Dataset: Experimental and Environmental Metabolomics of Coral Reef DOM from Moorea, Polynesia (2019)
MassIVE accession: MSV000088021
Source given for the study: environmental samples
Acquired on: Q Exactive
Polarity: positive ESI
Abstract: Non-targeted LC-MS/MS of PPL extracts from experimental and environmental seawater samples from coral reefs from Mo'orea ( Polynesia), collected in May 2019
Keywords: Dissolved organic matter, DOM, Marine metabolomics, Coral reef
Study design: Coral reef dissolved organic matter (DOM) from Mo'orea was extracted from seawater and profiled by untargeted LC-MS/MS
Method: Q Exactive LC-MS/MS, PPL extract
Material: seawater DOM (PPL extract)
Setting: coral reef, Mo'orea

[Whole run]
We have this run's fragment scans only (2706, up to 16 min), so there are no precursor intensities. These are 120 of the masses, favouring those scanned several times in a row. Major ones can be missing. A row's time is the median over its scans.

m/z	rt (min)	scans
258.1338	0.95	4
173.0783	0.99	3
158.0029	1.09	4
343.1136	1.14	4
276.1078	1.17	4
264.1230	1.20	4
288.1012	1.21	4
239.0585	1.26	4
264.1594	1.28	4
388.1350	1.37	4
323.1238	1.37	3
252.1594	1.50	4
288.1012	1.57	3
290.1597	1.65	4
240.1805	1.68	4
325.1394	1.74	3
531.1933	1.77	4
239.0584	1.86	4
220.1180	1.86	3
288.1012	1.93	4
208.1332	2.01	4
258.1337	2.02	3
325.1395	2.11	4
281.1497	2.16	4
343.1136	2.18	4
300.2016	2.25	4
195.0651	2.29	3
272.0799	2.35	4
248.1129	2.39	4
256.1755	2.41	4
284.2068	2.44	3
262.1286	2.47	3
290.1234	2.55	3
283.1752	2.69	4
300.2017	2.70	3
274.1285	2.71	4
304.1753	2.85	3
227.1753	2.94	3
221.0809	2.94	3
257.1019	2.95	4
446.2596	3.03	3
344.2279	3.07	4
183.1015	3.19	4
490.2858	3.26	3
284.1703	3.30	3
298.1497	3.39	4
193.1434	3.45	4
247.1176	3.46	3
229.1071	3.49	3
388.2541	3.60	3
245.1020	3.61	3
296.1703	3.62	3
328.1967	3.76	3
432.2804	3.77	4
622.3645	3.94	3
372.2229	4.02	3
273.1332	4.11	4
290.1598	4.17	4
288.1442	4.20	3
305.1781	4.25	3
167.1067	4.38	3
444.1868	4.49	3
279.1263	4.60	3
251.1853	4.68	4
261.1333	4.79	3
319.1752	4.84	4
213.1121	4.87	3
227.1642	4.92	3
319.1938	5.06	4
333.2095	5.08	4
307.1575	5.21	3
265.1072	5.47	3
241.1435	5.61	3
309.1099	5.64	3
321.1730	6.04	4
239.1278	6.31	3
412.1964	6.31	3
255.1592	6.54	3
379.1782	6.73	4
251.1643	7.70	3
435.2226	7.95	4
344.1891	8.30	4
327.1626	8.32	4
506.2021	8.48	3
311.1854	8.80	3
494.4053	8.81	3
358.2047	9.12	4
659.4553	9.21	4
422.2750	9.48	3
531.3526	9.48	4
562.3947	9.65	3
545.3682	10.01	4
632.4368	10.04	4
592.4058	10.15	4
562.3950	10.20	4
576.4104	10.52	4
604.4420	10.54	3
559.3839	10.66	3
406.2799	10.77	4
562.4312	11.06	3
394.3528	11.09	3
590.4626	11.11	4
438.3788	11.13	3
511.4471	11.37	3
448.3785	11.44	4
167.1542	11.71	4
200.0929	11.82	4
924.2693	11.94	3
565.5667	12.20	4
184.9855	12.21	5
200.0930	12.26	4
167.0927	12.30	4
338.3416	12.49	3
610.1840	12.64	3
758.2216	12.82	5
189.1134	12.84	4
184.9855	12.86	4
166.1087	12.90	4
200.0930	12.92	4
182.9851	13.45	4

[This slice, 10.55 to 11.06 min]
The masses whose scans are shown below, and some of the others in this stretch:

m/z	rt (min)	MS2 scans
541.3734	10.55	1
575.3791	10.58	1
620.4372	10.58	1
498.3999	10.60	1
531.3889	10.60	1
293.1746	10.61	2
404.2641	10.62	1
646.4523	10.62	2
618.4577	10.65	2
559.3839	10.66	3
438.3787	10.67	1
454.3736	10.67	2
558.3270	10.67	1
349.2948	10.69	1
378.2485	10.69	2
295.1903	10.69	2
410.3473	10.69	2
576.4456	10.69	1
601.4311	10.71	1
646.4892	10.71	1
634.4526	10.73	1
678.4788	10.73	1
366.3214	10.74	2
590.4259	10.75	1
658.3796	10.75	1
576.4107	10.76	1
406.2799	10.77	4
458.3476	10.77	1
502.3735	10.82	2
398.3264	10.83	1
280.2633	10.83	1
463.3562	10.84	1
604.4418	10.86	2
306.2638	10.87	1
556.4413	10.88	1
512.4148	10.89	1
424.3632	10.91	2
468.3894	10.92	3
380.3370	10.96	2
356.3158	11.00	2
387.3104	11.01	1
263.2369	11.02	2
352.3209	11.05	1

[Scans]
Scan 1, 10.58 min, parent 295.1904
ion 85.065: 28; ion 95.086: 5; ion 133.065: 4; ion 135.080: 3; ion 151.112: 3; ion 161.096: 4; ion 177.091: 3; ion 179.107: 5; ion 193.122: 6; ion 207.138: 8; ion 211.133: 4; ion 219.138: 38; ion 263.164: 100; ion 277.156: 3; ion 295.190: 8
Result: Ion C17H27O4+, likely [M+H]+ of C17H26O4; structure open. (p = 0.94).
Peaks:
295.190: C17H27O4+ (precursor)
263.164: C16H23O3+ loss of CH4O
219.138: C14H19O2+ loss of C3H8O2
211.133: C12H19O3+ loss of C5H8O
207.138: C13H19O2+ loss of C4H8O2
193.122: C12H17O2+
179.107: C11H15O2+
95.086: C7H11+
85.065: C5H9O+

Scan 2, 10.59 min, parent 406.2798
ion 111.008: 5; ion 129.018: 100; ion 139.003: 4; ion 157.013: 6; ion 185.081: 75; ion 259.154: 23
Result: Ion C20H40NO7+, likely [M+NH4]+ of C20H36O7; structure open. (p = 0.99). Likely class: Carboxylic acids and derivatives.
Chance of each structure for C20H36O7 [M+NH4]+:
CCCCCCOC(=O)C(O)(CC(=O)OCCCC)CC(=O)OCCCC: 0.28
CCCCCCOC(=O)CC(O)(CC(=O)OCCCC)C(=O)OCCCC (in silico): 0.15
tributyl 2-ethoxypropane-1,2,3-tricarboxylate, CCCCOC(=O)CC(CC(=O)OCCCC)(OCC)C(=O)OCCCC: 0.04
other: 0.53
Peaks:
259.154: C13H23O5+
185.081: C9H13O4+
157.013: C6H5O5+
129.018: C5H5O4+
111.008: C5H3O3+

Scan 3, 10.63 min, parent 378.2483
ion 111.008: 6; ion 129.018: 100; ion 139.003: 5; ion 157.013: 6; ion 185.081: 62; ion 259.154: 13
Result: [M+NH4]+ of Tributyl citrate (C18H32O7); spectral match. CCCCOC(=O)CC(O)(CC(=O)OCCCC)C(=O)OCCCC Stereochemistry is not determined. Class: Organic acids and derivatives > Carboxylic acids and derivatives.
Peaks:
259.154: C13H23O5+
185.081: C9H13O4+
157.013: C6H5O5+
129.018: C5H5O4+
111.008: C5H3O3+

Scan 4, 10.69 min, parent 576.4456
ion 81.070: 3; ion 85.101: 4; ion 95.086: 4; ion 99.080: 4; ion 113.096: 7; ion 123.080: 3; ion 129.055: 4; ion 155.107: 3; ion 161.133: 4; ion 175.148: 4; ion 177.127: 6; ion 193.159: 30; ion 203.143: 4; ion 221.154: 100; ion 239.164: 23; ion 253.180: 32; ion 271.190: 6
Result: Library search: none. Tentative formulas, best first: C31H62NO8+, score 0.43. Small ions: 113.096 C7H13O+.

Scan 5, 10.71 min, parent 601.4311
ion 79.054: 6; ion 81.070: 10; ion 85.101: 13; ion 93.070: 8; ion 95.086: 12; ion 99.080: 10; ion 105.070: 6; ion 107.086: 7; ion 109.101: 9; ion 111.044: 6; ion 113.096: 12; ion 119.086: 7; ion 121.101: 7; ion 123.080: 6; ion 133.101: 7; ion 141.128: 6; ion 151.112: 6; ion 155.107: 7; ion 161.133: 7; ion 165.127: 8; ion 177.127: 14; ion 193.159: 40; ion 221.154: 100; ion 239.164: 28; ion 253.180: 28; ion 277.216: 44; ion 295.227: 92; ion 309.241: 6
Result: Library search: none. Tentative formulas, best first: C33H61O9+, score 0.84. Top candidate: [M+H]+ of C33H60O9. Assuming C33H61O9+: fragment formulas: 295.227 C18H31O3+, 277.216 C18H29O2+, 253.180 C15H25O3+, 239.164 C14H23O3+, 221.154 C14H21O2+, 193.159 C13H21O+, 177.127 C12H17O+, 165.127 C11H17O+, 161.133 C12H17+, 155.107 C9H15O2+, 151.112 C10H15O+, 141.128 C9H17O+, 133.101 C10H13+, 123.080 C8H11O+, 119.086 C9H11+, 113.096 C7H13O+, 111.044 C6H7O2+, 109.101 C8H13+, 107.086 C8H11+, 105.070 C8H9+, 99.080 C6H11O+, 95.086 C7H11+, 93.070 C7H9+, 85.101 C6H13+, 81.070 C6H9+, 79.054 C6H7+.

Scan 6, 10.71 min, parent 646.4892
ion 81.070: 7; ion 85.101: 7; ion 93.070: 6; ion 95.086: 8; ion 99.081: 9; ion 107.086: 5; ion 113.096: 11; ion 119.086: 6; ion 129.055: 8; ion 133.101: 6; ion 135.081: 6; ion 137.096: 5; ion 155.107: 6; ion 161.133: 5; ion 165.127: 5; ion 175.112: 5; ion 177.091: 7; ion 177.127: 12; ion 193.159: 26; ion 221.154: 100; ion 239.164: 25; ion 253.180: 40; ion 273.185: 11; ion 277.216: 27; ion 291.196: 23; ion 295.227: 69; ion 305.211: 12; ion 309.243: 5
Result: Ion formula probably C35H68NO9+. (p = 0.51).
Peaks:
309.243: C19H33O3+
305.211: C19H29O3+
295.227: C18H31O3+
291.196: C18H27O3+
277.216: C18H29O2+
273.185: C18H25O2+
253.180: C15H25O3+
239.164: C14H23O3+
221.154: C14H21O2+
193.159: C13H21O+
177.127: C12H17O+
177.091: C11H13O2+
175.112: C12H15O+
165.127: C11H17O+
161.133: C12H17+
155.107: C9H15O2+
137.096: C9H13O+
135.081: C9H11O+
133.101: C10H13+
129.055: C6H9O3+
119.086: C9H11+
113.096: C7H13O+
107.086: C8H11+
99.081: C6H11O+
95.086: C7H11+
93.070: C7H9+
85.101: C6H13+
81.070: C6H9+

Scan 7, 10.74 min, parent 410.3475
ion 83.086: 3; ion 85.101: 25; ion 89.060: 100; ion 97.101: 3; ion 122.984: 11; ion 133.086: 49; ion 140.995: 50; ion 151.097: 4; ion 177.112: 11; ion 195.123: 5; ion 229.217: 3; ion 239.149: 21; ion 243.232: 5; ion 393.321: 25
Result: [M+NH4]+ of C21H44O6; a weak lead is 2-[2-[2-[2-(2-undecoxyethoxy)ethoxy]ethoxy]ethoxy]ethanol, CCCCCCCCCCCOCCOCCOCCOCCOCCO or something close to it. (p = 0.64). Likely class: Organooxygen compounds.
Peaks:
393.321: C21H45O6+ loss of NH3
239.149: C10H23O6+
195.123: C8H19O5+
85.101: C6H13+

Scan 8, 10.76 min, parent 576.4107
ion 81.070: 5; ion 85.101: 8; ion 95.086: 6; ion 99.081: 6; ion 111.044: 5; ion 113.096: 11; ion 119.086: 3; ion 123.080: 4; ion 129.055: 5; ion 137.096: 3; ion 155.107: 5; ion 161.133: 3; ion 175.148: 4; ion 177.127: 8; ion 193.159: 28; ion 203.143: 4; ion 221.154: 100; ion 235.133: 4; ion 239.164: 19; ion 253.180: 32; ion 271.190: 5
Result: Ion C30H58NO9+, likely [M+NH4]+ of C30H54O9; structure open. (p = 0.84).
Peaks:
271.190: C15H27O4+
253.180: C15H25O3+
239.164: C14H23O3+
235.133: C14H19O3+
221.154: C14H21O2+
193.159: C13H21O+
177.127: C12H17O+
155.107: C9H15O2+
129.055: C6H9O3+
113.096: C7H13O+
111.044: C6H7O2+
99.081: C6H11O+
95.086: C7H11+
85.101: C6H13+
81.070: C6H9+

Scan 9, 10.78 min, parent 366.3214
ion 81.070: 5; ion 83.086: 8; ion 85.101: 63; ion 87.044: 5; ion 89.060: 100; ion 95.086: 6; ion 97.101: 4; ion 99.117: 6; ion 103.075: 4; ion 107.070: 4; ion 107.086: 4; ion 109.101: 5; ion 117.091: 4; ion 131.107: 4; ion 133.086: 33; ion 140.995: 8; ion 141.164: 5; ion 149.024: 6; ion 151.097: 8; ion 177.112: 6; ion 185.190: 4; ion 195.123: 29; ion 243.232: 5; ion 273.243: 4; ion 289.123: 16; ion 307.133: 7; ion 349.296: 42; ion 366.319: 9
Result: Ion C19H44NO5+, likely [M+NH4]+ of C19H40O5; structure open. (p = 0.97). Likely class: Organooxygen compounds.
Peaks:
366.319: C19H44NO5+ (precursor)
349.296: C19H41O5+ loss of NH3
195.123: C8H19O5+
151.097: C6H15O4+
141.164: C10H21+
109.101: C8H13+
107.086: C8H11+
107.070: C4H11O3+
103.075: C5H11O2+
99.117: C7H15+
97.101: C7H13+
95.086: C7H11+
87.044: C4H7O2+
85.101: C6H13+
83.086: C6H11+
81.070: C6H9+

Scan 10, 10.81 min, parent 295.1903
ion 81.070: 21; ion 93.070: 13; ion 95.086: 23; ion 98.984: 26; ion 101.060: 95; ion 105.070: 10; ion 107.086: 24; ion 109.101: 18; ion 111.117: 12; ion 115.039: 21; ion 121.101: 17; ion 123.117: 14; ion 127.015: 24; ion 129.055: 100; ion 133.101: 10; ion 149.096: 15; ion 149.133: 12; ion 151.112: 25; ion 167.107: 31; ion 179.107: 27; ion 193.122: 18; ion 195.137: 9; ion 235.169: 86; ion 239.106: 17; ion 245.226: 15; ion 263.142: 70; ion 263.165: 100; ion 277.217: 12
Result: Ion C17H27O4+, likely [M+H]+ of C17H26O4; structure open. (p = 0.91).
Peaks:
263.165: C16H23O3+ loss of CH4O
235.169: C15H23O2+ loss of C2H4O2
195.137: C12H19O2+
193.122: C12H17O2+
179.107: C11H15O2+
167.107: C10H15O2+
151.112: C10H15O+
149.133: C11H17+
149.096: C10H13O+
133.101: C10H13+
129.055: C6H9O3+
123.117: C9H15+
115.039: C5H7O3+
111.117: C8H15+
109.101: C8H13+
107.086: C8H11+
105.070: C8H9+
101.060: C5H9O2+
95.086: C7H11+
93.070: C7H9+
81.070: C6H9+

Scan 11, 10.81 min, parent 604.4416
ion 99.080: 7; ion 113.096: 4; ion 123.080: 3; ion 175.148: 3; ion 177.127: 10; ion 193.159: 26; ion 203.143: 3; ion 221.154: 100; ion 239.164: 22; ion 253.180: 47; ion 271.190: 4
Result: Ion C32H62NO9+, likely [M+NH4]+ of C32H58O9; structure open. (p = 0.72).
Peaks:
271.190: C15H27O4+
253.180: C15H25O3+
239.164: C14H23O3+
221.154: C14H21O2+
193.159: C13H21O+
177.127: C12H17O+
99.080: C6H11O+

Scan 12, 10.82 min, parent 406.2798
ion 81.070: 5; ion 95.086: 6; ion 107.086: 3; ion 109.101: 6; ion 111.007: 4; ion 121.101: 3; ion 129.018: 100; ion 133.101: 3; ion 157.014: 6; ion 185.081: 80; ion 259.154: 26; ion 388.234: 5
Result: Ion C20H40NO7+, likely [M+NH4]+ of C20H36O7; structure open. (p = 0.96). Likely class: Carboxylic acids and derivatives.
Chance of each structure for C20H36O7 [M+NH4]+:
CCCCCCOC(=O)C(O)(CC(=O)OCCCC)CC(=O)OCCCC: 0.28
CCCCCCOC(=O)CC(O)(CC(=O)OCCCC)C(=O)OCCCC (in silico): 0.15
tributyl 2-ethoxypropane-1,2,3-tricarboxylate, CCCCOC(=O)CC(CC(=O)OCCCC)(OCC)C(=O)OCCCC: 0.04
other: 0.53
Peaks:
259.154: C13H23O5+
185.081: C9H13O4+
157.014: C6H5O5+
129.018: C5H5O4+
111.007: C5H3O3+
109.101: C8H13+
95.086: C7H11+
81.070: C6H9+

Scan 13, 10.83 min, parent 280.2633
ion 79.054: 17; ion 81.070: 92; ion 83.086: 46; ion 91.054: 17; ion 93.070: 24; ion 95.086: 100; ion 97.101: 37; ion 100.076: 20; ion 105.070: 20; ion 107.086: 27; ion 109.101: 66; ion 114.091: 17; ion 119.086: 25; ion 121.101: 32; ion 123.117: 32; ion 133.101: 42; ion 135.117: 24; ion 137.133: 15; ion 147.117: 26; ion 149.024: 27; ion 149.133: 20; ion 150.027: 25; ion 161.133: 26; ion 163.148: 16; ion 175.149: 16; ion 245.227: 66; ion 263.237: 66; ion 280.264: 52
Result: Ion formula C18H34NO+; adduct and structure open. (p = 0.99).
Peaks:
280.264: C18H34NO+ (precursor)
263.237: C18H31O+ loss of NH3
245.227: C18H29+ loss of H2O + NH3
163.148: C12H19+
149.133: C11H17+
147.117: C11H15+
137.133: C10H17+
135.117: C10H15+
133.101: C10H13+
123.117: C9H15+
119.086: C9H11+
114.091: C6H12NO+
109.101: C8H13+
107.086: C8H11+
105.070: C8H9+
100.076: C5H10NO+
97.101: C7H13+
95.086: C7H11+
93.070: C7H9+
91.054: C7H7+
83.086: C6H11+
81.070: C6H9+
79.054: C6H7+

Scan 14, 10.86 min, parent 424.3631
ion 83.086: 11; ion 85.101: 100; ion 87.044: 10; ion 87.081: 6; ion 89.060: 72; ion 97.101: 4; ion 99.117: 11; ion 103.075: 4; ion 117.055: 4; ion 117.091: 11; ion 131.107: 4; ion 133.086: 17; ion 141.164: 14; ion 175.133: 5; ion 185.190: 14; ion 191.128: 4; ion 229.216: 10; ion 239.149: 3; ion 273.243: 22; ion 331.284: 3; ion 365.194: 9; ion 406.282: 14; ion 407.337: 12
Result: Likely Laureth-5, CCCCCCCCCCCCOCCOCCOCCOCCOCCO or a close isomer (C22H46O6, [M+NH4]+). (p = 0.71). Likely class: Organooxygen compounds.
Peaks:
407.337: C22H47O6+ loss of NH3
229.216: C14H29O2+
185.190: C12H25O+
175.133: C9H19O3+
141.164: C10H21+
117.091: C6H13O2+
117.055: C5H9O3+
99.117: C7H15+
97.101: C7H13+
87.081: C5H11O+
87.044: C4H7O2+
85.101: C6H13+
83.086: C6H11+

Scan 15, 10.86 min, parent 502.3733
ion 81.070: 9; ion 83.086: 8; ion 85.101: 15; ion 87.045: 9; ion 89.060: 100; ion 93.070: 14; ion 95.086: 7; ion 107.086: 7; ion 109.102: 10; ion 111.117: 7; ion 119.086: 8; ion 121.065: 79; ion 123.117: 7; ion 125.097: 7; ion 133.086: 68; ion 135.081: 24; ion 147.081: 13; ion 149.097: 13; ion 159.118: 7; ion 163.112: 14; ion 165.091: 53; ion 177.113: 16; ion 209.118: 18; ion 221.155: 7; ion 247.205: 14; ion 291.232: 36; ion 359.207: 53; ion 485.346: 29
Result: Ion C27H52NO7+, likely [M+NH4]+ of C27H48O7; structure open. (p = 0.96). Likely class: Benzene and substituted derivatives.
Chance of each structure for C27H48O7 [M+NH4]+:
CCCCCCC(C)(C)c1ccc(OCCOCCOCCOCCOCCOCCO)cc1: 0.21
CCCCCCCCCc1ccc(OCCOCCOCCOCCOCCOCCO)cc1: 0.14
other: 0.65
Peaks:
485.346: C27H49O7+ loss of NH3
359.207: C18H31O7+
247.205: C17H27O+
209.118: C12H17O3+
165.091: C10H13O2+
163.112: C11H15O+
159.118: C12H15+
149.097: C10H13O+
147.081: C10H11O+
135.081: C9H11O+
125.097: C8H13O+
123.117: C9H15+
121.065: C8H9O+
119.086: C9H11+
111.117: C8H15+
109.102: C8H13+
107.086: C8H11+
95.086: C7H11+
93.070: C7H9+
87.045: C4H7O2+
85.101: C6H13+
83.086: C6H11+
81.070: C6H9+

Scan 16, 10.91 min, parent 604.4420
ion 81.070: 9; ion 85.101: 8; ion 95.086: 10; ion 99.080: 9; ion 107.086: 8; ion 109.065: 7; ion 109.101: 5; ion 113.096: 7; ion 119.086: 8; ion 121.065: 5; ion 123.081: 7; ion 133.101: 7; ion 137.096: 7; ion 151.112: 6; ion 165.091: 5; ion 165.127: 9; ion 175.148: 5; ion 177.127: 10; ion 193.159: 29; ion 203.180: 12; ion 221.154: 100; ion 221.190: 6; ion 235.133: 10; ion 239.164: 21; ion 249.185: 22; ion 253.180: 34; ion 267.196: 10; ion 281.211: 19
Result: Ion formula probably C32H62NO9+. (p = 0.72).
Peaks:
281.211: C17H29O3+
267.196: C16H27O3+
253.180: C15H25O3+
249.185: C16H25O2+
239.164: C14H23O3+
235.133: C14H19O3+
221.190: C15H25O+
221.154: C14H21O2+
203.180: C15H23+
193.159: C13H21O+
177.127: C12H17O+
175.148: C13H19+
165.127: C11H17O+
165.091: C10H13O2+
151.112: C10H15O+
137.096: C9H13O+
133.101: C10H13+
123.081: C8H11O+
121.065: C8H9O+
119.086: C9H11+
113.096: C7H13O+
109.101: C8H13+
109.065: C7H9O+
107.086: C8H11+
99.080: C6H11O+
95.086: C7H11+
85.101: C6H13+
81.070: C6H9+

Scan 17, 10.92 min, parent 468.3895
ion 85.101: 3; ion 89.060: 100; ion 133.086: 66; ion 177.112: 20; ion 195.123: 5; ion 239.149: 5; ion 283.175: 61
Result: Ion C24H54NO7+, likely [M+NH4]+ of C24H50O7; structure open. (p = 0.84). Likely class: Organooxygen compounds.
Chance of each structure for C24H50O7 [M+NH4]+:
Hexaethylene glycol monododecyl ether, CCCCCCCCCCCCOCCOCCOCCOCCOCCOCCO: 0.38
CCCCCCCCCCC(C)OCCOCCOCCOCCOCCOCCO (in silico): 0.05
other: 0.57
Peaks:
283.175: C12H27O7+
239.149: C10H23O6+
195.123: C8H19O5+

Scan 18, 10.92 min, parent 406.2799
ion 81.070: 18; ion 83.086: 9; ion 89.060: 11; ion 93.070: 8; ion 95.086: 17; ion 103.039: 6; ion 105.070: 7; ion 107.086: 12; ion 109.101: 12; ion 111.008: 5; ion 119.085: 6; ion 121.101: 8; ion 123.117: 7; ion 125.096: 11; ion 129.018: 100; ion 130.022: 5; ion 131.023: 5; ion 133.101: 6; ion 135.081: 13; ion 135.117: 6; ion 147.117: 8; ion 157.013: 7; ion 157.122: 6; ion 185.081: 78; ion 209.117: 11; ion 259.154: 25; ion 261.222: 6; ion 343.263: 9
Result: Ion formula probably C20H40NO7+. This scan alone may not settle the call. (p = 0.78).
Peaks:
261.222: C18H29O+
259.154: C13H23O5+
209.117: C12H17O3+
185.081: C9H13O4+
157.122: C9H17O2+
157.013: C6H5O5+
147.117: C11H15+
135.117: C10H15+
135.081: C9H11O+
133.101: C10H13+
129.018: C5H5O4+
125.096: C8H13O+
123.117: C9H15+
119.085: C9H11+
111.008: C5H3O3+
109.101: C8H13+
107.086: C8H11+
105.070: C8H9+
103.039: C4H7O3+
95.086: C7H11+
93.070: C7H9+
89.060: C4H9O2+
83.086: C6H11+
81.070: C6H9+

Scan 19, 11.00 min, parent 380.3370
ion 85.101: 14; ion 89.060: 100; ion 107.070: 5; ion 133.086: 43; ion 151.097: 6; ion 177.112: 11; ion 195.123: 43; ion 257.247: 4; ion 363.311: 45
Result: Likely 3,6,9,12-Tetraoxatetracosan-1-ol, CCCCCCCCCCCCOCCOCCOCCOCCO or a close isomer (C20H42O5, [M+NH4]+). (p = 0.83). Likely class: Organooxygen compounds.
Peaks:
363.311: C20H43O5+ loss of NH3
195.123: C8H19O5+
151.097: C6H15O4+
107.070: C4H11O3+
85.101: C6H13+

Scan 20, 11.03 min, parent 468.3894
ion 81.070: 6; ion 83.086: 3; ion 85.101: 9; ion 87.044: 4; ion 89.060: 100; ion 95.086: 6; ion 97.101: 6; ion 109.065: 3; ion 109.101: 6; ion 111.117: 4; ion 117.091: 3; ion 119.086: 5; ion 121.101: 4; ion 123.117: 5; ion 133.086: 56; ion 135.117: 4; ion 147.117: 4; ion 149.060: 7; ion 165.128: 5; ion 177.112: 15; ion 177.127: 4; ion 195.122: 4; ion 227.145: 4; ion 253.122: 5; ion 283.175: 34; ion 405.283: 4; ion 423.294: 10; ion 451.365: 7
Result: Ion C24H54NO7+, likely [M+NH4]+ of C24H50O7; structure open. (p = 0.79). Likely class: Organooxygen compounds.
Chance of each structure for C24H50O7 [M+NH4]+:
Hexaethylene glycol monododecyl ether, CCCCCCCCCCCCOCCOCCOCCOCCOCCOCCO: 0.38
CCCCCCCCCCC(C)OCCOCCOCCOCCOCCOCCO (in silico): 0.05
other: 0.57
Peaks:
283.175: C12H27O7+
165.128: C11H17O+
149.060: C9H9O2+
147.117: C11H15+
123.117: C9H15+
119.086: C9H11+
109.101: C8H13+
97.101: C7H13+
95.086: C7H11+
85.101: C6H13+
81.070: C6H9+

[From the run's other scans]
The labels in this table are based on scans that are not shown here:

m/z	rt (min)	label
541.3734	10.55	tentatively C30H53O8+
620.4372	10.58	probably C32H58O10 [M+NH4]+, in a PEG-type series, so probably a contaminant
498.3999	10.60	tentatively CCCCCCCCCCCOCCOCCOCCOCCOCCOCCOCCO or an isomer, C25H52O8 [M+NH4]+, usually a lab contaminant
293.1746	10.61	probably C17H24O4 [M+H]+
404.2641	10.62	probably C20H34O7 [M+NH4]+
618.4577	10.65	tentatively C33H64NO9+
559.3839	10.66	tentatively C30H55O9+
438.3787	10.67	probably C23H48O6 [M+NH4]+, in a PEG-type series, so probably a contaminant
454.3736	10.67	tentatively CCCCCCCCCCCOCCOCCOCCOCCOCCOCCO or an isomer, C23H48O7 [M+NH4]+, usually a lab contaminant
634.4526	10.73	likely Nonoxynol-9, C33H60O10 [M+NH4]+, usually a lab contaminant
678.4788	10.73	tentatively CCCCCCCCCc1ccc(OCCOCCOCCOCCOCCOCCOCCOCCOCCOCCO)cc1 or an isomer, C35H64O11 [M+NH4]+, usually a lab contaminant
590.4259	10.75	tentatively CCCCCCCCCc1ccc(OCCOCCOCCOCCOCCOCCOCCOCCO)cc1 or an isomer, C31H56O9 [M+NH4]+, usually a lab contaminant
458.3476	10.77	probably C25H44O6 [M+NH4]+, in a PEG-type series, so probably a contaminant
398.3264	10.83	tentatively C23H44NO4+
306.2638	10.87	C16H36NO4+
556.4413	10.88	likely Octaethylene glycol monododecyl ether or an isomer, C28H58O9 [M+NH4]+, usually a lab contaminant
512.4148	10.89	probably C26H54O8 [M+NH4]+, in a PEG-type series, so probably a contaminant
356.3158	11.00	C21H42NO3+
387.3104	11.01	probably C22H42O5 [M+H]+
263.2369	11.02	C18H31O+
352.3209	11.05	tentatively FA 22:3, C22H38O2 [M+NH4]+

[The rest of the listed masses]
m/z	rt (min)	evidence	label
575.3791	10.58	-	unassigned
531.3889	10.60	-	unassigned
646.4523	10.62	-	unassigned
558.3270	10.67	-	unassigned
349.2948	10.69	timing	probably [M+H]+ of the molecule that gives 366.3214 (C19H40O5), in a PEG-type series, so probably a contaminant
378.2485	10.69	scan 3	putatively Tributyl citrate, C18H32O7 [M+NH4]+, usually a lab contaminant
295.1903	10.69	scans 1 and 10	probably C17H26O4 [M+H]+
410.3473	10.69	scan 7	tentatively 2-[2-[2-[2-(2-undecoxyethoxy)ethoxy]ethoxy]ethoxy]ethanol or an isomer, C21H44O6 [M+NH4]+, usually a lab contaminant
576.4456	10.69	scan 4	unassigned
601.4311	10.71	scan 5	unassigned
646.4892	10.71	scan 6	tentatively C35H68NO9+
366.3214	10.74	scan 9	probably C19H40O5 [M+NH4]+, in a PEG-type series, so probably a contaminant
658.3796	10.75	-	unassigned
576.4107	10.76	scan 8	probably C30H54O9 [M+NH4]+, in a PEG-type series, so probably a contaminant
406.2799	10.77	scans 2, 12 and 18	probably C20H36O7 [M+NH4]+
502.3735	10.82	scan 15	probably C27H48O7 [M+NH4]+, in a PEG-type series, so probably a contaminant
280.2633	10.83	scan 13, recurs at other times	C18H34NO+ (perhaps background, or a peak's tail)
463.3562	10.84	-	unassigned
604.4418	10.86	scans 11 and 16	probably C32H58O9 [M+NH4]+
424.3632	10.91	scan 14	likely Laureth-5 or an isomer, C22H46O6 [M+NH4]+, usually a lab contaminant
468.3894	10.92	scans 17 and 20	probably C24H50O7 [M+NH4]+, in a PEG-type series, so probably a contaminant
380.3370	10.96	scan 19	likely 3,6,9,12-Tetraoxatetracosan-1-ol or an isomer, C20H42O5 [M+NH4]+, usually a lab contaminant

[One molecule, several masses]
- At 10.74 min, 2 masses probably come from one molecule, C19H40O5, in a PEG-type series, so probably a contaminant: 366.3214 [M+NH4]+ and 349.2948 [M+H]+.